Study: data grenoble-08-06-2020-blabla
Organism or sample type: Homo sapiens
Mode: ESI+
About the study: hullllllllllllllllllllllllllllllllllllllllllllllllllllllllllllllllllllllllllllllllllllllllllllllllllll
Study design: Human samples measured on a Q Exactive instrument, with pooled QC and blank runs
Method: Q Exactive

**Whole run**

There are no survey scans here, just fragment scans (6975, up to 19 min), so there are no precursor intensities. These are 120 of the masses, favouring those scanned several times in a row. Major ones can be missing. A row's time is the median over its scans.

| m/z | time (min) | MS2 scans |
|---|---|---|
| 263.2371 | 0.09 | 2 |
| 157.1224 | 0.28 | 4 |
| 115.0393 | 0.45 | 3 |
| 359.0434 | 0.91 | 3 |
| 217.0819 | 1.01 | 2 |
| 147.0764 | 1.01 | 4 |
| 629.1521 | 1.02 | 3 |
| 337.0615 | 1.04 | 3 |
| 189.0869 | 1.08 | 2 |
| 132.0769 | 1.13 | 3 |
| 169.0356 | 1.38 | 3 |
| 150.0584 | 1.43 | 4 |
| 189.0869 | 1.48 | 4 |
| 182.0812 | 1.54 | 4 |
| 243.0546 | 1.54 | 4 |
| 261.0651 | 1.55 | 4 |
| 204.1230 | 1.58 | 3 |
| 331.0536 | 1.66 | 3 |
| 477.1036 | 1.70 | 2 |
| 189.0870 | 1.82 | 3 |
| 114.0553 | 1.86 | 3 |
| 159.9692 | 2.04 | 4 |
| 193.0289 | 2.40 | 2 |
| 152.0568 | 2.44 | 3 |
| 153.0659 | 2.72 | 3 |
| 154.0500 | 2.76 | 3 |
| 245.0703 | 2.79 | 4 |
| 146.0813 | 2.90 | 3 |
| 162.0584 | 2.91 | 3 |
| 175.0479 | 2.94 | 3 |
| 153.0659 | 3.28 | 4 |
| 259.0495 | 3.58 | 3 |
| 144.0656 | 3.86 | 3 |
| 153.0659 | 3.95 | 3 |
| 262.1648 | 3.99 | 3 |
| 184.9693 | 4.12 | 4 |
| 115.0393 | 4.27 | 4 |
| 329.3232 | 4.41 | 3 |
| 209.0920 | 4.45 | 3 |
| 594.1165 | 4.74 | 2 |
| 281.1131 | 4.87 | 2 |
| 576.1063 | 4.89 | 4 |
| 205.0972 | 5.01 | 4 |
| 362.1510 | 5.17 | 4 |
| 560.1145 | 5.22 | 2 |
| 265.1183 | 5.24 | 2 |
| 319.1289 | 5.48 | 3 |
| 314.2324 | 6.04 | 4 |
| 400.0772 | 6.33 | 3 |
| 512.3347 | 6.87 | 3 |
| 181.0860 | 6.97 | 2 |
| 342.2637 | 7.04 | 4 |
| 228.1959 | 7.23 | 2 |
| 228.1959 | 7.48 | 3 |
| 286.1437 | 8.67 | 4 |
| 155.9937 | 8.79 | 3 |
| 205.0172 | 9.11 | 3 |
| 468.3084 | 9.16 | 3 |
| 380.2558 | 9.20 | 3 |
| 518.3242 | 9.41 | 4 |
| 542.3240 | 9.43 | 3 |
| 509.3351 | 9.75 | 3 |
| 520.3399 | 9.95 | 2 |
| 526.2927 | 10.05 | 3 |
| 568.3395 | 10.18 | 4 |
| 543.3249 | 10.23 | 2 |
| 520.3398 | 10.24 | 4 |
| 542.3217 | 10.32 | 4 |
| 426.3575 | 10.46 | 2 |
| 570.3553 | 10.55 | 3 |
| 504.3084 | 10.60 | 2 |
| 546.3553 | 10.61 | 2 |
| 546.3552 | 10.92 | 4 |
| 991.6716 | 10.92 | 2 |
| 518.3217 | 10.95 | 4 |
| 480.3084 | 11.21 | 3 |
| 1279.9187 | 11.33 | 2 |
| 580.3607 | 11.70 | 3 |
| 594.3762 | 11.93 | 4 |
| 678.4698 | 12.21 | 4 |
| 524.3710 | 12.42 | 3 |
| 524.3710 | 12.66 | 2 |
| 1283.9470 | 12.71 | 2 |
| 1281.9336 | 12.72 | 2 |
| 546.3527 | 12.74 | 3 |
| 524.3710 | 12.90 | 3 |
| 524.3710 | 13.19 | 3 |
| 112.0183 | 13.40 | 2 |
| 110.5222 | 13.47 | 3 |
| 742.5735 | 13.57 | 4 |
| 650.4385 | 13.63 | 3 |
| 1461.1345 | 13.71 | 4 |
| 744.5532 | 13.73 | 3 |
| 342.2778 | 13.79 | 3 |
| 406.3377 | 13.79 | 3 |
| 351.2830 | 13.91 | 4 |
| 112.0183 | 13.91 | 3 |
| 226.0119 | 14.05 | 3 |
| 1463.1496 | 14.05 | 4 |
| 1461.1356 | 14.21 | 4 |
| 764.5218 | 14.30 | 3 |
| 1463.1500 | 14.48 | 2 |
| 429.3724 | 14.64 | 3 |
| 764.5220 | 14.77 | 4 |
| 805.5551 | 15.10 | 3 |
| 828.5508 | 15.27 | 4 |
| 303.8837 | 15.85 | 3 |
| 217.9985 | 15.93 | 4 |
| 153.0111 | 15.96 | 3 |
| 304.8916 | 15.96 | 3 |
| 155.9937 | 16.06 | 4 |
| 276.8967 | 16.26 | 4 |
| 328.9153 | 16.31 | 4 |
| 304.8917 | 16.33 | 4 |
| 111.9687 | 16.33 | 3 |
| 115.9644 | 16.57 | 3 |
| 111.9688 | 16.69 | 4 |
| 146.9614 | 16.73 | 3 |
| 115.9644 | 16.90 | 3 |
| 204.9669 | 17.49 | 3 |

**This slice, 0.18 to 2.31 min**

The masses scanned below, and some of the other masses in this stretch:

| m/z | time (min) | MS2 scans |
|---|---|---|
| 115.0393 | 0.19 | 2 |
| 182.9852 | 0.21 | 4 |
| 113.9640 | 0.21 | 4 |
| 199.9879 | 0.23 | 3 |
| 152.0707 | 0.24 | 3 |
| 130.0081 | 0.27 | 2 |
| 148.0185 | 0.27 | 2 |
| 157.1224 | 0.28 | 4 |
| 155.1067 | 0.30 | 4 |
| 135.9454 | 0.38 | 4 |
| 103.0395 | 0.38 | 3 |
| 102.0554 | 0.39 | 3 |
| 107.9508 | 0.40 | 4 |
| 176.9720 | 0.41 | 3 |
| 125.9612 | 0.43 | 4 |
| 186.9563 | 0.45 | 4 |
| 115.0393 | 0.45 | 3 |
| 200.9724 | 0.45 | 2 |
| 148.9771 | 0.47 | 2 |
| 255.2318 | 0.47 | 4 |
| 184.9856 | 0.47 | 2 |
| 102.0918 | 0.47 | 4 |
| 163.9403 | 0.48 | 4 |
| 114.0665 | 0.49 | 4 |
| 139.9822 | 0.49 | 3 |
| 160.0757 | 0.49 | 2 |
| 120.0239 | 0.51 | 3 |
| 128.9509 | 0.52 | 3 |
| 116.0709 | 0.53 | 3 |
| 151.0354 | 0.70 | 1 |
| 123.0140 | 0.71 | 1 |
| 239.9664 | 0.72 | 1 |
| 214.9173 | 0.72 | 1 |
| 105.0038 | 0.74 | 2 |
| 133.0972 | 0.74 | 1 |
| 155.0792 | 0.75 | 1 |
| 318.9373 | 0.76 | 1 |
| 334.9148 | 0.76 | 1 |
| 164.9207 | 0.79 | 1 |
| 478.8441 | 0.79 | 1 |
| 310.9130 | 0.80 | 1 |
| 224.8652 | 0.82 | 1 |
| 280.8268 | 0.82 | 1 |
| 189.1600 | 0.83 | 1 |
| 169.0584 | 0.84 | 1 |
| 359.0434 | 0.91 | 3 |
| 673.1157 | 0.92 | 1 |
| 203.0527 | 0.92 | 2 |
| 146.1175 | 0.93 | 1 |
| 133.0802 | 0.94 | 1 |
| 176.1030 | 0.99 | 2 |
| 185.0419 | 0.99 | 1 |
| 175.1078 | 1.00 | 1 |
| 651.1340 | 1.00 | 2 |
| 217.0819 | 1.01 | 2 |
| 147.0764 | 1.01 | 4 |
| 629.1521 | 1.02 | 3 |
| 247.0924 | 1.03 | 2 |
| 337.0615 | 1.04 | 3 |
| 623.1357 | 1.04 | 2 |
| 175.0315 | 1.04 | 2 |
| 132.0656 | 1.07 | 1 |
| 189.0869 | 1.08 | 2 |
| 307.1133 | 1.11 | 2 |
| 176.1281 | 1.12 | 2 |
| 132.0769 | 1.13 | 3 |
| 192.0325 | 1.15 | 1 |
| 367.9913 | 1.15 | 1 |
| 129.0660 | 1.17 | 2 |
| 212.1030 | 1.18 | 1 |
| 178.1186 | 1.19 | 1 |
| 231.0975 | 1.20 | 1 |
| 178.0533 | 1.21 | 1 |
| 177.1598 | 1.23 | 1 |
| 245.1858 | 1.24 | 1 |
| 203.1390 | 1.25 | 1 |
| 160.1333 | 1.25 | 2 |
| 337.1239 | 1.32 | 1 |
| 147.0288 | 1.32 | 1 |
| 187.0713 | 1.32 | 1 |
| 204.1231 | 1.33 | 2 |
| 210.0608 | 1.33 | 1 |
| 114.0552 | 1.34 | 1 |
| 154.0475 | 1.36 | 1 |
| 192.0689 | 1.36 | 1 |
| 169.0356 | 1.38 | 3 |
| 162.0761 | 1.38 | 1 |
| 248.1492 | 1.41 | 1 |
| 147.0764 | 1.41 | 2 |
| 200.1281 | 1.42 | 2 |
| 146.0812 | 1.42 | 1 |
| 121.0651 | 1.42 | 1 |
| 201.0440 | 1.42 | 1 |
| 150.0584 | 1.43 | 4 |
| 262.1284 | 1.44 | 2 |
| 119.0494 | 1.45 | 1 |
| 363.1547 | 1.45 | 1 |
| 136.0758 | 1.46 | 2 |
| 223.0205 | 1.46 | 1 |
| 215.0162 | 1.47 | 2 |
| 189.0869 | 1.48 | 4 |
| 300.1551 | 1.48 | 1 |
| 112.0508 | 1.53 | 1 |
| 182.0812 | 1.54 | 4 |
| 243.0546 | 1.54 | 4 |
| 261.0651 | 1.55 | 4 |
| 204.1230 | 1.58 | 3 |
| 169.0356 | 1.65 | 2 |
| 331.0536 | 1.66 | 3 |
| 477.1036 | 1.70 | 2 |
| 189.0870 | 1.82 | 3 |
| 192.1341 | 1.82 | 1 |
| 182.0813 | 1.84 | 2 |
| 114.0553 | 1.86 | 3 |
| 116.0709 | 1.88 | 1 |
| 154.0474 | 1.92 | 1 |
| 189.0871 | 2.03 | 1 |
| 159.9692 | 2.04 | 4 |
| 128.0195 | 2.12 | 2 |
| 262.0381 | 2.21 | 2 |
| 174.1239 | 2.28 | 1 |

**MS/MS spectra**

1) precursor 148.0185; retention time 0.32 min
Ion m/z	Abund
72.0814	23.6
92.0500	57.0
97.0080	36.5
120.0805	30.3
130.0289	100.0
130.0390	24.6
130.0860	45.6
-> Formula: undetermined. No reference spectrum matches.

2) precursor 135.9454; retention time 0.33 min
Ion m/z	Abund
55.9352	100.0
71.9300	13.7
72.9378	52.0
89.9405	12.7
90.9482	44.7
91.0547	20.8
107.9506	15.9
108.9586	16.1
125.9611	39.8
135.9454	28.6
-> Reads as inorganic or metal-containing ion.

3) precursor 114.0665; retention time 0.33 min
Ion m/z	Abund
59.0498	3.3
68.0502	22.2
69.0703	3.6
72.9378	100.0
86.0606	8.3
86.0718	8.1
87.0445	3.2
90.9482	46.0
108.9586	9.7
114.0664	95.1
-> Best ion formula, uncertain: C4H8N3O+. The call may need more than this one scan.

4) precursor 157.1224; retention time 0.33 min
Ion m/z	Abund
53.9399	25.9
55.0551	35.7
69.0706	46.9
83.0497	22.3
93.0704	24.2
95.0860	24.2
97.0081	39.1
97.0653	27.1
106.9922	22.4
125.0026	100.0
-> Ion C9H17O2+, likely [M+H]+ of C9H16O2; structure open.

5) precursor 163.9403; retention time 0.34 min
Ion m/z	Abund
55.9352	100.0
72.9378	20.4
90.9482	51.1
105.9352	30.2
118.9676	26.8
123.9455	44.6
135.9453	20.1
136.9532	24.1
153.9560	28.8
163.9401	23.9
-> Reads as inorganic or metal-containing ion.

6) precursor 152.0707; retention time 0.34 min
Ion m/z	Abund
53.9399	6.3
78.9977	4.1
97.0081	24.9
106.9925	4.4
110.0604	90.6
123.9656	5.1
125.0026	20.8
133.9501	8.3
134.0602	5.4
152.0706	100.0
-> Neutral losses: C2H2O to 110.0604. Assigned ions: 134.0602 C8H8NO+, 110.0604 C6H8NO+. [M+H]+ of C8H9NO2; a weak lead is Acetaminophen, CC(=O)Nc1ccc(O)cc1 or something close to it.
Ranked candidates for C8H9NO2 [M+H]+: Acetaminophen, CC(=O)Nc1ccc(O)cc1, p=43% | not listed, p=57%

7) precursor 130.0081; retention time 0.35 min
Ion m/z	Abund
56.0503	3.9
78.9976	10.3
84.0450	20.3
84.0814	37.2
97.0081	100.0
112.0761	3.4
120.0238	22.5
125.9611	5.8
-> Reads as aluminium adduct ion (AlC3H5NO3+).

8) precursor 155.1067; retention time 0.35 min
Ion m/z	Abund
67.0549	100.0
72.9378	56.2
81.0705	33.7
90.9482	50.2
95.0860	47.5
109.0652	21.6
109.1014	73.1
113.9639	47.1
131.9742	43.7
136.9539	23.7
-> Neutral losses: CH2O2 to 109.1014, C2H6O to 109.0652, C2H4O2 to 95.0860. Ion C9H15O2+, likely [M+H]+ of C9H14O2; structure open.
Ranked candidates for C9H14O2 [M+H]+: 2-nonen-4-olide, CCCCCC1C=CC(=O)O1, p=12% | not listed, p=88%

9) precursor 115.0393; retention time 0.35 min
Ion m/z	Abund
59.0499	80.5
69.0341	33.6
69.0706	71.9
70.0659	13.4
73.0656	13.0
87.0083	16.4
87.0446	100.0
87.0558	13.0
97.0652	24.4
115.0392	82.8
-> Neutral losses: CO to 87.0446, C2H4 to 87.0083, CH2O2 to 69.0341. By mass alone: 87.0446 C4H7O2+, 87.0083 C3H3O3+, 69.0341 C4H5O+. Formula: undetermined. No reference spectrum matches.

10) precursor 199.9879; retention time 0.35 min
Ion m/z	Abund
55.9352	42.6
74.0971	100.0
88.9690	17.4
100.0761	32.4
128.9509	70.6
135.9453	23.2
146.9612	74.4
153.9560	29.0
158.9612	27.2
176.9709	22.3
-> Reads as inorganic or metal-containing ion.

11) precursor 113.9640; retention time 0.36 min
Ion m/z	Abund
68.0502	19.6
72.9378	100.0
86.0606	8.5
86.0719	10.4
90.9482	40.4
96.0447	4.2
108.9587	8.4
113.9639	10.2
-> Reads as iron adduct ion (FeC2H4NO+).

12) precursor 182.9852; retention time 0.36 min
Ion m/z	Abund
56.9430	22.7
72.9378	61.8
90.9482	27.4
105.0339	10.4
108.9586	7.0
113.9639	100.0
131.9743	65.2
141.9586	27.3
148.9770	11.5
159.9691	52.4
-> Reads as inorganic or metal-containing ion. This scan alone may not settle the call.

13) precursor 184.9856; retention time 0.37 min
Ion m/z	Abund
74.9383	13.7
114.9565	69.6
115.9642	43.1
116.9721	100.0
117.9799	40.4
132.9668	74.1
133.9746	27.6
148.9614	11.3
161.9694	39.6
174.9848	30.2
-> Reads as inorganic or metal-containing ion.

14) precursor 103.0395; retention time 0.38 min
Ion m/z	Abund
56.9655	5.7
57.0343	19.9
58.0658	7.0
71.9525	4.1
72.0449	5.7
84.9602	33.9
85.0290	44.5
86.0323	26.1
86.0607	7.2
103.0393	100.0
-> Neutral losses: H2O to 85.0290, CH2O2 to 57.0343. By mass alone: 85.0290 C4H5O2+. Formula: undetermined. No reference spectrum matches.

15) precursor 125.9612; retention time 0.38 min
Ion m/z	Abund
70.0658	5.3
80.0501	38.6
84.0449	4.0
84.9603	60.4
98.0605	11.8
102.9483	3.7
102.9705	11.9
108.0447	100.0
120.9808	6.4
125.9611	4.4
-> Formula: undetermined. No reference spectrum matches.

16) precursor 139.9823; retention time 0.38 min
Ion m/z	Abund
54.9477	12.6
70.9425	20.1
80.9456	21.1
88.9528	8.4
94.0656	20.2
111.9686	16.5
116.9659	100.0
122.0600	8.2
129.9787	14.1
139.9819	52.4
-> Reads as inorganic or metal-containing ion.

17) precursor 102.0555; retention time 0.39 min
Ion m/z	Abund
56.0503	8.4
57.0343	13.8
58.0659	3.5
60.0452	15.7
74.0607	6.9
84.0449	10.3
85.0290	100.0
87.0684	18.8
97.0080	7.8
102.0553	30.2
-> Neutral losses: NH3 to 85.0290, H2O to 84.0449, C2H2O to 60.0452, CH3NO to 57.0343. Ion C4H8NO2+, likely [M+H]+ of C4H7NO2; structure open.
Ranked candidates for C4H7NO2 [M+H]+: Acetoacetamide, CC(=O)CC(N)=O, p=27% | not listed, p=73%

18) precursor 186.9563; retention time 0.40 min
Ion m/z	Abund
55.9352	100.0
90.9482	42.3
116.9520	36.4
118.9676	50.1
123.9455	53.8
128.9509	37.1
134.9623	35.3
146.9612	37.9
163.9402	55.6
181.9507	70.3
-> Reads as inorganic or metal-containing ion.

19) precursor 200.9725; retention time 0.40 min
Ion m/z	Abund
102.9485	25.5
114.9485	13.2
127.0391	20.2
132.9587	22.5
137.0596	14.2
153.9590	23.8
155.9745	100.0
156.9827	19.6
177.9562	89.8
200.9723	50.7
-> Reads as inorganic or metal-containing ion.

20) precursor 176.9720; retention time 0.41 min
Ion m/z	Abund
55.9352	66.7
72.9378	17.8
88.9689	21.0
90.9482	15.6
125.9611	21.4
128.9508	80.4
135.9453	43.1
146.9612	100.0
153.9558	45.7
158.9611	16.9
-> Reads as inorganic or metal-containing ion.

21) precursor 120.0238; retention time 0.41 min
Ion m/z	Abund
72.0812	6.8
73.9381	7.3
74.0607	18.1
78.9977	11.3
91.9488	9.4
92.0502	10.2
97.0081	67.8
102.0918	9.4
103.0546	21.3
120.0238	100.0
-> Formula: undetermined. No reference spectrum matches.

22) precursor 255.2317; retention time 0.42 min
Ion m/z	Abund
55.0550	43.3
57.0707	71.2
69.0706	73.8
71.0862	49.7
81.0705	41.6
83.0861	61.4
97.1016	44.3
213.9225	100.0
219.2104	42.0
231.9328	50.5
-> Neutral losses: 2 H2O to 219.2104. The ion is C16H31O2+.

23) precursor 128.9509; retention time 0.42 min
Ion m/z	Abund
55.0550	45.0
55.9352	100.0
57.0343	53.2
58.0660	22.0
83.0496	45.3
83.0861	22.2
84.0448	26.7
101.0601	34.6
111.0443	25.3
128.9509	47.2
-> Formula: undetermined. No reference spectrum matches.

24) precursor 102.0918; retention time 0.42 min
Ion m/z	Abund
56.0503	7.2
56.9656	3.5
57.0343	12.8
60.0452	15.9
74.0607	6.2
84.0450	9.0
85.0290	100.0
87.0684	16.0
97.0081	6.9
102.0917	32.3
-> Neutral losses: C3H6 to 60.0452, C2H7N to 57.0343. Peaks explained: 74.0607 C3H8NO+, 60.0452 C2H6NO+, 57.0343 C3H5O+, 56.0503 C3H6N+. Best ion formula, uncertain: C5H12NO+.

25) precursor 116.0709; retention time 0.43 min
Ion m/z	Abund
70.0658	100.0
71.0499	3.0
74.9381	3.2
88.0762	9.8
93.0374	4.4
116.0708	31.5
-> Neutral losses: CH2O2 to 70.0658. [M+H]+ of C5H9NO2; probably Proline, O=C(O)C1CCCN1 or a near isomer.
Ranked candidates for C5H9NO2 [M+H]+: Proline, O=C(O)C1CCCN1, p=36% | not listed, p=64%

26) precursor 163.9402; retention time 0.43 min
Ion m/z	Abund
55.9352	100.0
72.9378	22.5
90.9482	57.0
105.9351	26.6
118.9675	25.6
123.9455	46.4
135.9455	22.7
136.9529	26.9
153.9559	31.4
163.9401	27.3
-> Reads as inorganic or metal-containing ion.

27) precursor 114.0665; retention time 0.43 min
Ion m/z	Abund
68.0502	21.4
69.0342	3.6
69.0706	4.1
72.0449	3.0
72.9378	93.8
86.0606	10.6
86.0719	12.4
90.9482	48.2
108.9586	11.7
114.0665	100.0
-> Neutral losses: CO to 86.0719. Best ion formula, uncertain: C4H8N3O+.

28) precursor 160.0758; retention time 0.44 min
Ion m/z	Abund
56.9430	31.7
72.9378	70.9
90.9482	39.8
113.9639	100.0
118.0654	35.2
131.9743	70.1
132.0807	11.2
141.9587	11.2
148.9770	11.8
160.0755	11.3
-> Neutral losses: CO to 132.0807, C2H2O to 118.0654. Best ion formula, uncertain: C10H10NO+. The call may need more than this one scan. Some main peaks are unassigned, so the spectrum may be mixed.

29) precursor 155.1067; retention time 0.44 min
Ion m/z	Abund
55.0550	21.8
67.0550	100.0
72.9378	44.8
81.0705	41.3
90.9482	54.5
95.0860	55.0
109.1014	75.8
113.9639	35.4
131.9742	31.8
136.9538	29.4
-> Neutral losses: CH2O2 to 109.1014, C2H4O2 to 95.0860. Ion C9H15O2+, likely [M+H]+ of C9H14O2; structure open.

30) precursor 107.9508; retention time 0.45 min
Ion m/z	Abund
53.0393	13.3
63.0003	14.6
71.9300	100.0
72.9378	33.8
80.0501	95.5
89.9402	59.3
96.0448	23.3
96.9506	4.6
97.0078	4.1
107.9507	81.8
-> Reads as iron adduct ion (FeH4O3+).

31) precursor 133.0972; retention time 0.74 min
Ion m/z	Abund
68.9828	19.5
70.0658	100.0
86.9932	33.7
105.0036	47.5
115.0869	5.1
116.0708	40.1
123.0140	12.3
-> Neutral losses: NH3 to 116.0708. Assigned product ions: 116.0708 C5H10NO2+, 115.0869 C5H11N2O+, 70.0658 C4H8N+. Likely Ornithine, NCCCC(N)C(=O)O (C5H12N2O2, [M+H]+). Likely class: Carboxylic acids and derivatives.
Ranked candidates for C5H12N2O2 [M+H]+: Ornithine, NCCCC(N)C(=O)O, p=84% | not listed, p=16%

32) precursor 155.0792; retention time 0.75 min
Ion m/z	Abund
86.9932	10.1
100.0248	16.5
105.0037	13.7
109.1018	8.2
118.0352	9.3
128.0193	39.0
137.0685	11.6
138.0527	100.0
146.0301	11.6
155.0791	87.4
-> Comes out with scan 31, and together they fit one molecule, C5H12N2O2, as [M+H]+ there and [M+Na]+ here. C5H12N2O2, seen as [M+Na]+; assigned to Ornithine, NCCCC(N)C(=O)O. Likely class: Carboxylic acids and derivatives.
Ranked candidates for C5H12N2O2 [M+Na]+: Ornithine, NCCCC(N)C(=O)O, p=93% | not listed, p=7%

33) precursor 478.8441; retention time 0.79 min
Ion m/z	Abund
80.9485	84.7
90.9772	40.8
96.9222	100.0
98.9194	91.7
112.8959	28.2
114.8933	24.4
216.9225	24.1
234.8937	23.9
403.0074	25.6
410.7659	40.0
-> Reads as inorganic or metal-containing ion.

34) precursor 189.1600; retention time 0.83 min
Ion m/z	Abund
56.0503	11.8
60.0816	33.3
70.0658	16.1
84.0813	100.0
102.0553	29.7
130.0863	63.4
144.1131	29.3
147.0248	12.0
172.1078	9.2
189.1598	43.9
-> The ion is C9H21N2O2+.
Ranked candidates for C9H20N2O2 [M+H]+: Nepsilon,nepsilon,nepsilon-trimethyllysine, C[N+](C)(C)CCCCC(N)C(=O)[O-], p=24% | not listed, p=76%

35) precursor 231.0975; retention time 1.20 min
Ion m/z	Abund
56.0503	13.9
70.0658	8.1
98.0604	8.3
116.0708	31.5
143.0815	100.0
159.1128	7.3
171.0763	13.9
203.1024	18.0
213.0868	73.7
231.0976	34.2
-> Ion C9H15N2O5+, likely [M+H]+ of C9H14N2O5; structure open. Likely class: Carboxylic acids and derivatives.

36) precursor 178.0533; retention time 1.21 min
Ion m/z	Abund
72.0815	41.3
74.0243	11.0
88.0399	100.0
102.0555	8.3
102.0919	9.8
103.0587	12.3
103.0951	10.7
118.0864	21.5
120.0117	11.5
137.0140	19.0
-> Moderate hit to 2-amino-3-prop-2-enylsulfinylpropanoic acid, C=CCS(=O)CC(N)C(=O)O; C6H11NO3S as [M+H]+. The formula is firmer than the structure. (Carboxylic acids and derivatives)

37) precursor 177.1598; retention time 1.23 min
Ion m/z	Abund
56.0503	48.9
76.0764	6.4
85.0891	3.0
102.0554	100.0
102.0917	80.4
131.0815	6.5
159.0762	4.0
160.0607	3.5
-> The ion is C8H21N2O2+. This ion alone may not settle the call.

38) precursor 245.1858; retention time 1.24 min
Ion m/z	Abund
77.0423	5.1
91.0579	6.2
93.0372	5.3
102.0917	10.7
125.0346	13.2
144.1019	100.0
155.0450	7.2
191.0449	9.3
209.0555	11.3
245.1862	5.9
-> Assigned ions: 144.1019 C7H14NO2+, 102.0917 C5H12NO+. Ion C12H25N2O3+, likely [M+H]+ of C12H24N2O3; structure open. Likely class: Carboxylic acids and derivatives.

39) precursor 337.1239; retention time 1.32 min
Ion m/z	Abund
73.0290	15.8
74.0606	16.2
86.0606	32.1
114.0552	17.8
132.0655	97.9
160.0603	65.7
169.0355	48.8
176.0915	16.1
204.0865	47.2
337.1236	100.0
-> Ion C12H21N2O9+, likely [M+H]+ of C12H20N2O9; structure open. Likely class: Carboxylic acids and derivatives.

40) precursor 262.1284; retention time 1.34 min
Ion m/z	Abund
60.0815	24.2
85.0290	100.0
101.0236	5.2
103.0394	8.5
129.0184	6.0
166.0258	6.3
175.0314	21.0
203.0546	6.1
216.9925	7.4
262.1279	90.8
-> Lipid: CAR 4:1;O2 (C11H19NO6, [M+H]+).

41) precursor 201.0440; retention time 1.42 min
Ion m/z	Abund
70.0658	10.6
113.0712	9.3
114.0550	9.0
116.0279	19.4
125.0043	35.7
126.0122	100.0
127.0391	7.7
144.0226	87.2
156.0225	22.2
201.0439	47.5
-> Ion C6H9N4O2S+, likely [M+H]+ of C6H8N4O2S; structure open.
Ranked candidates for C6H8N4O2S [M+H]+: 2-(2-amino-1,3-thiazol-4-yl)-2-methoxyiminoacetamide, CON=C(C(N)=O)c1csc(N)n1, p=51% | not listed, p=49%

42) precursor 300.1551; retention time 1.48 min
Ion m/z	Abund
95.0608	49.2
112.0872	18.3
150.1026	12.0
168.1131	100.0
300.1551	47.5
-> Ion C13H22N3O5+, likely [M+H]+ of C13H21N3O5; structure open.
Ranked candidates for C13H21N3O5 [M+H]+: CCC(=O)NCCc1cn(C2OC(CO)C(O)C2O)cn1, p=35% | not listed, p=65%

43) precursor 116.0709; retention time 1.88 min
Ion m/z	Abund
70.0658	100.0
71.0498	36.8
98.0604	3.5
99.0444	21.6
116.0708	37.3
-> The ion is C5H10NO2+.

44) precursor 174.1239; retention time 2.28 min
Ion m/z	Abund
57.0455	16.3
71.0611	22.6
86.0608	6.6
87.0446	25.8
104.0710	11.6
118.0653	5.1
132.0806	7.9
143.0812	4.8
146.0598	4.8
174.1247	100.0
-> Fragments: 87.0446 C4H7O2+, 71.0611 C3H7N2+, 57.0455 C2H5N2+. Ion C7H16N3O2+, likely [M+H]+ of C7H15N3O2; structure open. Likely class: Carboxylic acids and derivatives.
Ranked candidates for C7H15N3O2 [M+H]+: CN=C(NC)NCCCC(=O)O (in silico), p=23% | not listed, p=77%

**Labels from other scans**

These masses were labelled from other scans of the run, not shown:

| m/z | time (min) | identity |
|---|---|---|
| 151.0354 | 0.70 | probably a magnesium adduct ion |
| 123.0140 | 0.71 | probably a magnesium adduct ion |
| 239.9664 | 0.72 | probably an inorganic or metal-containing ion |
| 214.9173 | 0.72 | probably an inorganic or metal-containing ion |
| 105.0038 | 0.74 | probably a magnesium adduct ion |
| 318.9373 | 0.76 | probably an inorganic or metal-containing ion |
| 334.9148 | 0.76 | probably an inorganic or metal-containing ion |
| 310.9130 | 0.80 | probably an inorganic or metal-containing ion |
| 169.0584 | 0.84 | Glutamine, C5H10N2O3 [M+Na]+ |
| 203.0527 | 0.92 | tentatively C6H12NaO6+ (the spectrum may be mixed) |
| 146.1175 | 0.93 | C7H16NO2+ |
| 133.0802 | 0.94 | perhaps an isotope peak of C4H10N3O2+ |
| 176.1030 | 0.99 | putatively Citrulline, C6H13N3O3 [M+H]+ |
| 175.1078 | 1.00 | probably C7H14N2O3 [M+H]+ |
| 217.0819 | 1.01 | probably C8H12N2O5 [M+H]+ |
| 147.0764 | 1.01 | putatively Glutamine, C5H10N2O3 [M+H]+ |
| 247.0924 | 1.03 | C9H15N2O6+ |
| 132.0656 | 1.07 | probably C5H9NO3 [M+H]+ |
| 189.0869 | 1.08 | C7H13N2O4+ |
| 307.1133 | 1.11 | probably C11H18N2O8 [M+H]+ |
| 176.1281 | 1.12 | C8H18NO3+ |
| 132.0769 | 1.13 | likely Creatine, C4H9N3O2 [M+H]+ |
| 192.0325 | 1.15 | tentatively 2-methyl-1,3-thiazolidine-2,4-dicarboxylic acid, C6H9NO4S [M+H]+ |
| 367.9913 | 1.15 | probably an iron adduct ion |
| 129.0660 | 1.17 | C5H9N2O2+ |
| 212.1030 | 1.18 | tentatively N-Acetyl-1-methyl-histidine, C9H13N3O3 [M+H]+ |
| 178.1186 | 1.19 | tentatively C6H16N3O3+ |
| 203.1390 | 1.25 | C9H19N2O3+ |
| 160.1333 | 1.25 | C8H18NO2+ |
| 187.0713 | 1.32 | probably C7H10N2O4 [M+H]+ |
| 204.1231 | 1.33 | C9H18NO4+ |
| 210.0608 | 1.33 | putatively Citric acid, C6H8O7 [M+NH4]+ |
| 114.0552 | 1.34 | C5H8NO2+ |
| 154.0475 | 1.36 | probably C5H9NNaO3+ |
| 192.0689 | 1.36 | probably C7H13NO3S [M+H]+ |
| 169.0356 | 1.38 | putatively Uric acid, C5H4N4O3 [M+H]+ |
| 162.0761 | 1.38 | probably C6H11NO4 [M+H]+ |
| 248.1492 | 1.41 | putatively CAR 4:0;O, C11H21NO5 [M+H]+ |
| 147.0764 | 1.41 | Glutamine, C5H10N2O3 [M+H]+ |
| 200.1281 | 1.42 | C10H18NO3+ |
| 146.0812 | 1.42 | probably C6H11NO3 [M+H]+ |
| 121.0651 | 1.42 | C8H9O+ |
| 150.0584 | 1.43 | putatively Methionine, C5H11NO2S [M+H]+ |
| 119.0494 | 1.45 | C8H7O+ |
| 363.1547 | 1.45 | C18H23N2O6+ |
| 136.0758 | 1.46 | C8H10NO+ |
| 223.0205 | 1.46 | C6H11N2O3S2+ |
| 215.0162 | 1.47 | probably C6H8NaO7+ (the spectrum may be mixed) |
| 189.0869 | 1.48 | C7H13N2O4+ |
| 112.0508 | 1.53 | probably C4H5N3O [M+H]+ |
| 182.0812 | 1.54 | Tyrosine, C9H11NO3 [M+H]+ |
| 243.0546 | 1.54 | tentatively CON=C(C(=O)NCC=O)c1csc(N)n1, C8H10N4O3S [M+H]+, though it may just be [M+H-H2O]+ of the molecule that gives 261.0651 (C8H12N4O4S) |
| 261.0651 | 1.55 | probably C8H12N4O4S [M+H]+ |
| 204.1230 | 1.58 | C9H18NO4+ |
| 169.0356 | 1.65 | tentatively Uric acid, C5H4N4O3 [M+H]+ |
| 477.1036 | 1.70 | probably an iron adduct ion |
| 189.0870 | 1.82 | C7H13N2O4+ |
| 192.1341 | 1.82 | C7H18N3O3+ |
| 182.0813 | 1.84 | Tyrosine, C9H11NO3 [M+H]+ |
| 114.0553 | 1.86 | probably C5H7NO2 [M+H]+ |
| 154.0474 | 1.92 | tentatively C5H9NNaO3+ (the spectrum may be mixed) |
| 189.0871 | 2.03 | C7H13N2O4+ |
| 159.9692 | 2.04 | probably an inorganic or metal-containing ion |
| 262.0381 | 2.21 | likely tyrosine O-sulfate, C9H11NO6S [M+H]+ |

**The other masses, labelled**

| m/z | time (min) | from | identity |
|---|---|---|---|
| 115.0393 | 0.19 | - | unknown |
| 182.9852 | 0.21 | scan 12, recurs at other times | probably an inorganic or metal-containing ion (perhaps background, or a peak's tail) |
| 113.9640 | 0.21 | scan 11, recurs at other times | probably an iron adduct ion (perhaps background, or a peak's tail) |
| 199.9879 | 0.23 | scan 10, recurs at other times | probably an inorganic or metal-containing ion (perhaps background, or a peak's tail) |
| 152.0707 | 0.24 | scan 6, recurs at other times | tentatively Acetaminophen or an isomer, C8H9NO2 [M+H]+ (perhaps background, or a peak's tail) |
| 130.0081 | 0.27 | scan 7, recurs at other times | probably an aluminium adduct ion (perhaps background, or a peak's tail) |
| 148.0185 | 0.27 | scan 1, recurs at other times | unknown (perhaps background, or a peak's tail) |
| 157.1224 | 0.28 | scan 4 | probably C9H16O2 [M+H]+ |
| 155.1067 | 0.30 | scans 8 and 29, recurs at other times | probably C9H14O2 [M+H]+ (perhaps background, or a peak's tail) |
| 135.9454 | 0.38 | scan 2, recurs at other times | probably an inorganic or metal-containing ion (perhaps background, or a peak's tail) |
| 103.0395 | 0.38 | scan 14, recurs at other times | unknown (perhaps background, or a peak's tail) |
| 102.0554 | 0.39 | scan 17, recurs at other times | probably C4H7NO2 [M+H]+ (perhaps background, or a peak's tail) |
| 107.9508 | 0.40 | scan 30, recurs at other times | probably an iron adduct ion (perhaps background, or a peak's tail) |
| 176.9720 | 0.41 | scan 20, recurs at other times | probably an inorganic or metal-containing ion (perhaps background, or a peak's tail) |
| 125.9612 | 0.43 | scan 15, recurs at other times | unknown (perhaps background, or a peak's tail) |
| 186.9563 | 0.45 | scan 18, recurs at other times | probably an inorganic or metal-containing ion (perhaps background, or a peak's tail) |
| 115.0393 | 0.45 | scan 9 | unknown |
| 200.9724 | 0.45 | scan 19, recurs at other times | probably an inorganic or metal-containing ion (perhaps background, or a peak's tail) |
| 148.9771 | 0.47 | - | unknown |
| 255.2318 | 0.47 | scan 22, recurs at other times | C16H31O2+ (perhaps background, or a peak's tail) |
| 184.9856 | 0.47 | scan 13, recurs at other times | probably an inorganic or metal-containing ion (perhaps background, or a peak's tail) |
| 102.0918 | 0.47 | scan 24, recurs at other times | tentatively C5H12NO+ (perhaps background, or a peak's tail) |
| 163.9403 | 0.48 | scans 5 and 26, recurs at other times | probably an inorganic or metal-containing ion (perhaps background, or a peak's tail) |
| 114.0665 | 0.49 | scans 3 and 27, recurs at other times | tentatively C4H8N3O+ (perhaps background, or a peak's tail) |
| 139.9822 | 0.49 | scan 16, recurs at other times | probably an inorganic or metal-containing ion (perhaps background, or a peak's tail) |
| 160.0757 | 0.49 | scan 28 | tentatively C10H10NO+ (the spectrum may be mixed) |
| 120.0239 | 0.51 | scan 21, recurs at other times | unknown (perhaps background, or a peak's tail) |
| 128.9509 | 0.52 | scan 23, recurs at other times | unknown (perhaps background, or a peak's tail) |
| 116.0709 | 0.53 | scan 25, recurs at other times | likely Proline or an isomer, C5H9NO2 [M+H]+ (perhaps background, or a peak's tail) |
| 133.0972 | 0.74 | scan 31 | likely Ornithine, C5H12N2O2 [M+H]+ |
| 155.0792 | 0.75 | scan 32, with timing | probably [M+Na]+ of the molecule that gives 133.0972 (likely Ornithine) |
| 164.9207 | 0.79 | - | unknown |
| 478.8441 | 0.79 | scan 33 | probably an inorganic or metal-containing ion |
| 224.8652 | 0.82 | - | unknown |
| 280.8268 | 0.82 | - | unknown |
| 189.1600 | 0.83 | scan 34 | C9H21N2O2+ |
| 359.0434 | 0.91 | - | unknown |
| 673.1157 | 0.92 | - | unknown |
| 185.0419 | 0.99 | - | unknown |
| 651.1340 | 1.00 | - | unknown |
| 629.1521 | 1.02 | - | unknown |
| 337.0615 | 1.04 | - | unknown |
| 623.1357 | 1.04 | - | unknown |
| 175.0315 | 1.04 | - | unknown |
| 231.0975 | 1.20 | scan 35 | probably C9H14N2O5 [M+H]+ |
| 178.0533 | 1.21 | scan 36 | tentatively 2-amino-3-prop-2-enylsulfinylpropanoic acid or an isomer, C6H11NO3S [M+H]+ |
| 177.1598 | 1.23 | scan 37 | probably C8H21N2O2+ |
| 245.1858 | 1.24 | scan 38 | probably C12H24N2O3 [M+H]+ |
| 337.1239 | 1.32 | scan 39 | probably C12H20N2O9 [M+H]+ |
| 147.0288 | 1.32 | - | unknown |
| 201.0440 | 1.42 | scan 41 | probably C6H8N4O2S [M+H]+ |
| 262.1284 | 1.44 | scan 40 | CAR 4:1;O2, C11H19NO6 [M+H]+ |
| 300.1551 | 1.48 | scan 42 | probably C13H21N3O5 [M+H]+ |
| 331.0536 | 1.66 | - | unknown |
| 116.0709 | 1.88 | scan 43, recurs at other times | C5H10NO2+ (perhaps background, or a peak's tail) |
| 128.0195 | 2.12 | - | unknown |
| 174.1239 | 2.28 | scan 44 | probably C7H15N3O2 [M+H]+ |

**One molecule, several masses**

- At 0.74 min, 2 masses probably come from one molecule, likely Ornithine (C5H12N2O2): 133.0972 [M+H]+ and 155.0792 [M+Na]+.